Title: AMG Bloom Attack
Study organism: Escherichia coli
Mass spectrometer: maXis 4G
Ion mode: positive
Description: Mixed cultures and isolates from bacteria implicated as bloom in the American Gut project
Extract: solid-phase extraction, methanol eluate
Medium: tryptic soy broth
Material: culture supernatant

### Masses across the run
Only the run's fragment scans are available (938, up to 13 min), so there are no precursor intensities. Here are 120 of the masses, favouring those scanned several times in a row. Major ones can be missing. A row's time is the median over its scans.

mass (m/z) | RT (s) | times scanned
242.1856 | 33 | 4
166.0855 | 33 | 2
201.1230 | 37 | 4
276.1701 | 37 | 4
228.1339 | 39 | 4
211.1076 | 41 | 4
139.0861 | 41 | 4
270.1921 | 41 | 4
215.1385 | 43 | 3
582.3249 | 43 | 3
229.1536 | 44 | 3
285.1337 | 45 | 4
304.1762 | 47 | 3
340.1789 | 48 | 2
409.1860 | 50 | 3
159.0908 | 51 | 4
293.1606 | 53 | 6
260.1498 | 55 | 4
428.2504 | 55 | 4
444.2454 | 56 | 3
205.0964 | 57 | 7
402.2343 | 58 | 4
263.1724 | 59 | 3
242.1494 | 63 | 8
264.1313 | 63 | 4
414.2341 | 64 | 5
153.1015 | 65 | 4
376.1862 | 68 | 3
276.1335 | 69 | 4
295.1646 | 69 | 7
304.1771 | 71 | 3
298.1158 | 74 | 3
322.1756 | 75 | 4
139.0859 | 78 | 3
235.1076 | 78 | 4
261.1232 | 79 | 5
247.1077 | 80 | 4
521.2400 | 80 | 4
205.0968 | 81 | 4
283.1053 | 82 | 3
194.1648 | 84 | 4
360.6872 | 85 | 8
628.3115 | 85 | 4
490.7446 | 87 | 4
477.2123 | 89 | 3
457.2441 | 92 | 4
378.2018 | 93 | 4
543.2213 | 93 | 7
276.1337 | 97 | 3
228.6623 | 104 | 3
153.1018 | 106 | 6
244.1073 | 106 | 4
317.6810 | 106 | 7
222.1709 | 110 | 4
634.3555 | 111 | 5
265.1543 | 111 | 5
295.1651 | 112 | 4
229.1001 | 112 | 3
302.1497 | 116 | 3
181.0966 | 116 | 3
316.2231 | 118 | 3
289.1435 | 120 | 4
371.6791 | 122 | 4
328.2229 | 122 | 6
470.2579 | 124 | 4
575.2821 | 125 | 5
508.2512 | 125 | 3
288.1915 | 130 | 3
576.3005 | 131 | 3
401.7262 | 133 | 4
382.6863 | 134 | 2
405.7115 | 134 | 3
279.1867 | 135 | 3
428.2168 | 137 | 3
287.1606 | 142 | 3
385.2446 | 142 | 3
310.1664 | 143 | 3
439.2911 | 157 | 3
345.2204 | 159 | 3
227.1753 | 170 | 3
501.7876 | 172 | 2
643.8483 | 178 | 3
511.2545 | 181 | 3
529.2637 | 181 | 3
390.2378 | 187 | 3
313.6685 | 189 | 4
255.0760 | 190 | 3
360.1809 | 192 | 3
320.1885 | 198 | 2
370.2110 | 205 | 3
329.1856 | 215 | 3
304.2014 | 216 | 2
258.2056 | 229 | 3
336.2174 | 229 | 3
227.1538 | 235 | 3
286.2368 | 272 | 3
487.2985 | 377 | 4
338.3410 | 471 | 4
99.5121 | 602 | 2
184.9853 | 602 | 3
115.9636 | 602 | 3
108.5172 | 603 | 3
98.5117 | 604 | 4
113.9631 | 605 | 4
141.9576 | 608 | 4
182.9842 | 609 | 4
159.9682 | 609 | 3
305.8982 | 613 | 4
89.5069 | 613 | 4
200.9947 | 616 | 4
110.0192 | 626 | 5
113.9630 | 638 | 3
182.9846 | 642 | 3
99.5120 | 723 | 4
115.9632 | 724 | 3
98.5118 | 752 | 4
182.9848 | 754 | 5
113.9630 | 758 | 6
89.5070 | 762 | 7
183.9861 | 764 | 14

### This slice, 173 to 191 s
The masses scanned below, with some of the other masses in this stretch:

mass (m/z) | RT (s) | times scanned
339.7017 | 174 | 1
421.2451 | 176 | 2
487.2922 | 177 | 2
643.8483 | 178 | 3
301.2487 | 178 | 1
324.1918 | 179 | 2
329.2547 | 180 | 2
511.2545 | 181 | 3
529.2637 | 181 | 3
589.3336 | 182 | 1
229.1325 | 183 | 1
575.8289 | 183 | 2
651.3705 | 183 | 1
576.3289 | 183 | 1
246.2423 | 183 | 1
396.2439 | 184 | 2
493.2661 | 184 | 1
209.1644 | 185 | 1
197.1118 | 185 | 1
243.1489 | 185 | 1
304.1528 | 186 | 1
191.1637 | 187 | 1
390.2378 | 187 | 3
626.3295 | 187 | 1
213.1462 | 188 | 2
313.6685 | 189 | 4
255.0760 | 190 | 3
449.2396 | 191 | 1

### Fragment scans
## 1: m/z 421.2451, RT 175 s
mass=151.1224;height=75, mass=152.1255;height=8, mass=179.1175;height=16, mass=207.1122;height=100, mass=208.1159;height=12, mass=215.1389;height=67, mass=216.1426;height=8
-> Likely formula C21H32N4O5 ([M+H]+, ion C21H33N4O5+). (p = 0.84) Class: Carboxylic acids and derivatives.

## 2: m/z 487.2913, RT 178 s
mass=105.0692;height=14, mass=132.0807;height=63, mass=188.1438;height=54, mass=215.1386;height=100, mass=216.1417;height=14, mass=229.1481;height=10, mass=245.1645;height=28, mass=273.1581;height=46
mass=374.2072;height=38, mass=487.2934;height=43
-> Likely formula C26H38N4O5 ([M+H]+, ion C26H39N4O5+). (p = 0.75)

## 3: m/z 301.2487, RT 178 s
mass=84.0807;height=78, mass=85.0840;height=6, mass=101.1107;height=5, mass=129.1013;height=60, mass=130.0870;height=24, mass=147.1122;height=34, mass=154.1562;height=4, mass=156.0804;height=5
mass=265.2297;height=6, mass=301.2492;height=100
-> Fragment formulas: 147.1122 C6H15N2O2+, 130.0870 C6H12NO2+, 129.1013 C6H13N2O+, 84.0807 C5H10N+. Tentatively Lys-C10:0, CCCCCCCCCC(=O)NC(CCCCN)C(=O)O (C16H32N2O3, [M+H]+). (p = 0.63). Class: Carboxylic acids and derivatives.
Ranked candidates for C16H32N2O3 [M+H]+: Lys-C10:0, CCCCCCCCCC(=O)NC(CCCCN)C(=O)O (0.63); other (0.37)

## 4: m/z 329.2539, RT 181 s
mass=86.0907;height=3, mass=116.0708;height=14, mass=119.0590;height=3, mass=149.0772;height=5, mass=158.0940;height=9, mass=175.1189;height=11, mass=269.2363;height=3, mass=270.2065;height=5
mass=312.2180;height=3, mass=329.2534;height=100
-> Likely formula C16H32N4O3 ([M+H]+, ion C16H33N4O3+). A better scan would help confirm this. (p = 0.77).
Ranked candidates for C16H32N4O3 [M+H]+: C10:0 N-Acyl Arginine, CCCCCCCCCC(=O)NC(CCCNC(=N)N)C(=O)O (in silico) (0.09); other (0.91)

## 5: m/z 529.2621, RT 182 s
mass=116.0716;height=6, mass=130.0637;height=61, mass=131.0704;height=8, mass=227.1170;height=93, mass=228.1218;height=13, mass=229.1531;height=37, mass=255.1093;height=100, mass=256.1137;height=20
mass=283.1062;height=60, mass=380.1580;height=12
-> Best ion formula, uncertain: C27H37N4O7+. Another ion of the same compound would help confirm this. (p = 0.73)

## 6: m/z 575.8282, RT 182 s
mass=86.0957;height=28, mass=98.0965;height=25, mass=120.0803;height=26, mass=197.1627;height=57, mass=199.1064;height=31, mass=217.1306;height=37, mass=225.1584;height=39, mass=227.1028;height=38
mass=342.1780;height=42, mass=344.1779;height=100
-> Small ions: 120.0803 C8H10N+, 98.0965 C6H12N+, 86.0957 C5H12N+. Possible markers: 120.0803 (phenylalanine immonium), 86.0957 (leucine or isoleucine immonium).

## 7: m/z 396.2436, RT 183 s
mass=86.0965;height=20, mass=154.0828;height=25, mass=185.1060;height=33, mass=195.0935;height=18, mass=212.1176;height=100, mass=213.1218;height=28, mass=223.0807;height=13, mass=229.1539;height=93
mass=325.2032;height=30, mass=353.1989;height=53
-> Small ions: 86.0965 C5H12N+. Possible markers: 86.0965 (leucine or isoleucine immonium).

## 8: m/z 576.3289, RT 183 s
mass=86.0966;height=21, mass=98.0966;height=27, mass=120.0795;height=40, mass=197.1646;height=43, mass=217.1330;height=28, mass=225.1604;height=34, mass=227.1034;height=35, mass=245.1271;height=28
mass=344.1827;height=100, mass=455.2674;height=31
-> Small ions: 98.0966 C6H12N+, 86.0966 C5H12N+. Possible markers: 86.0966 (leucine or isoleucine immonium).

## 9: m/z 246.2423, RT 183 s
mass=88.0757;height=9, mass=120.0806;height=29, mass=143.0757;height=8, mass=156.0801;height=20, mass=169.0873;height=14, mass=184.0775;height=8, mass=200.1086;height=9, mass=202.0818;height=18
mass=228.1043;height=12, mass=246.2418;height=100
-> Best ion formula, uncertain: C14H32NO2+. A better scan would help confirm this.

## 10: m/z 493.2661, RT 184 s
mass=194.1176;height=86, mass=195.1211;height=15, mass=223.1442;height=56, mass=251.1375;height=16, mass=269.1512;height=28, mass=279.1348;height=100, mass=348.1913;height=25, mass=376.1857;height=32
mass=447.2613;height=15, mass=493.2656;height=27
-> Fragments: 279.1348 C14H19N2O4+, 223.1442 C12H19N2O2+, 194.1176 C11H16NO2+. Likely formula C24H36N4O7 ([M+H]+, ion C24H37N4O7+). (p = 0.86)

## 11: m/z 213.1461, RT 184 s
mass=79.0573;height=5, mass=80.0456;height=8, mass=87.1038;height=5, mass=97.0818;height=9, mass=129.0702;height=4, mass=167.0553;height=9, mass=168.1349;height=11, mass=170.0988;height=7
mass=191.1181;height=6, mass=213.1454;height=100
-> Best ion formula, uncertain: C10H22NaO3+. Another ion of the same compound would help confirm this.

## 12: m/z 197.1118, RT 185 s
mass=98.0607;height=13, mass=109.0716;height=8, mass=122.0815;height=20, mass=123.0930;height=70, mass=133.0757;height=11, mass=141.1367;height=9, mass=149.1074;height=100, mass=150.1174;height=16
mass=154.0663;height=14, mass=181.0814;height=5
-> Best ion formula, uncertain: C10H17N2S+. (p = 0.55)

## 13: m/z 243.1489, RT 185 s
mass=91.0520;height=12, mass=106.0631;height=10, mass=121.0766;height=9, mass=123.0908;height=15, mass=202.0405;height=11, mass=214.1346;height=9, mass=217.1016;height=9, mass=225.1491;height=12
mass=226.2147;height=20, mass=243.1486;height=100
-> Best ion formula, uncertain: C15H19N2O+. A better scan would help confirm this.

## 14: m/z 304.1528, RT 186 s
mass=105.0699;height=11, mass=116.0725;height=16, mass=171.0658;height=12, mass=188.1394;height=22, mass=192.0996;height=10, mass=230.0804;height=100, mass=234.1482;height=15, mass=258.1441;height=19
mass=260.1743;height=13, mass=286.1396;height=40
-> Best ion formula, uncertain: C17H22NO4+. A better scan would help confirm this. (p = 0.87).
Ranked candidates: Hydromorphinol, CN1CCC23c4c5ccc(O)c4OC2C(O)CCC3(O)C1C5 as [M+H]+ (0.10); CCCCOC=c1cc2c(cc1CC)=C(O)C(C(=O)O)=CN2 as [M+H]+ (0.05); CCc1cc2c(cc1=COCC(C)C)NC=C(C(=O)O)C=2O as [M+H]+ (0.04); Balfourodinium, COC1=C2CC(C(C)(C)O)[O+]=C2N(C)c2c(OC)cccc21 as [M]+ (0.03); other (0.78)

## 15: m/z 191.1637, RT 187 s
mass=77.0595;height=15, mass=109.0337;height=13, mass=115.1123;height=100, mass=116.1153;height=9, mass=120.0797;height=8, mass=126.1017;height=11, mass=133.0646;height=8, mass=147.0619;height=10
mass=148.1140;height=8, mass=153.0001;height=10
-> Likely formula C10H22O3 ([M+H]+, ion C10H23O3+). A better scan would help confirm this. (p = 0.84).
Ranked candidates for C10H22O3 [M+H]+: 1-(1-butoxypropan-2-yloxy)propan-2-ol, CCCCOCC(C)OCC(C)O (0.12); other (0.88)

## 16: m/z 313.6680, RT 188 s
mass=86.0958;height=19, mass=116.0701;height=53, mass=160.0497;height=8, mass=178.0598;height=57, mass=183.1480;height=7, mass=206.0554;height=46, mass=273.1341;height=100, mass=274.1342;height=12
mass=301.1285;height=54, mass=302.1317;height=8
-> Small ions: 86.0958 C5H12N+. Possible markers: 86.0958 (leucine or isoleucine immonium).

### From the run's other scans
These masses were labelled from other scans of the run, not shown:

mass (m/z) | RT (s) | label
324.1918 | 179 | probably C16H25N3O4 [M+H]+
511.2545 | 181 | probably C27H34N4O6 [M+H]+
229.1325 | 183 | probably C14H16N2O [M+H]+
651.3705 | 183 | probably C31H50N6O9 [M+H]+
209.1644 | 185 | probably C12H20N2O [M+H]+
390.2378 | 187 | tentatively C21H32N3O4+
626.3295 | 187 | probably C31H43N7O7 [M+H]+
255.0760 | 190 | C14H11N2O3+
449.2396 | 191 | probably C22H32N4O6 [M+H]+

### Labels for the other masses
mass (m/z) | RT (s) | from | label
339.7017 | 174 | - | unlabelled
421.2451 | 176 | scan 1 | probably C21H32N4O5 [M+H]+
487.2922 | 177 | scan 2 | probably C26H38N4O5 [M+H]+
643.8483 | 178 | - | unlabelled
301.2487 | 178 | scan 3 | tentatively Lys-C10:0, C16H32N2O3 [M+H]+
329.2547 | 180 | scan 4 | probably C16H32N4O3 [M+H]+
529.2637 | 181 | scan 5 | tentatively C27H37N4O7+
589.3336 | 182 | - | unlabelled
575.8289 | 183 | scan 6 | unlabelled
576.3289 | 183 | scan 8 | unlabelled
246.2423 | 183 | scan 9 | tentatively C14H32NO2+
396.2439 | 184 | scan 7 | unlabelled
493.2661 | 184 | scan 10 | probably C24H36N4O7 [M+H]+
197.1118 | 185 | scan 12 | tentatively C10H17N2S+
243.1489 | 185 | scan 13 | tentatively C15H19N2O+
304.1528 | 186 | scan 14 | tentatively C17H22NO4+
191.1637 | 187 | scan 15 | probably C10H22O3 [M+H]+
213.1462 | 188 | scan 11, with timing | probably [M+Na]+ of the molecule that gives 191.1637 (C10H22O3)
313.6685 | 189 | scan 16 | unlabelled

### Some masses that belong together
- At 187 s, 2 masses probably come from one molecule, C10H22O3: 191.1637 [M+H]+ and 213.1462 [M+Na]+.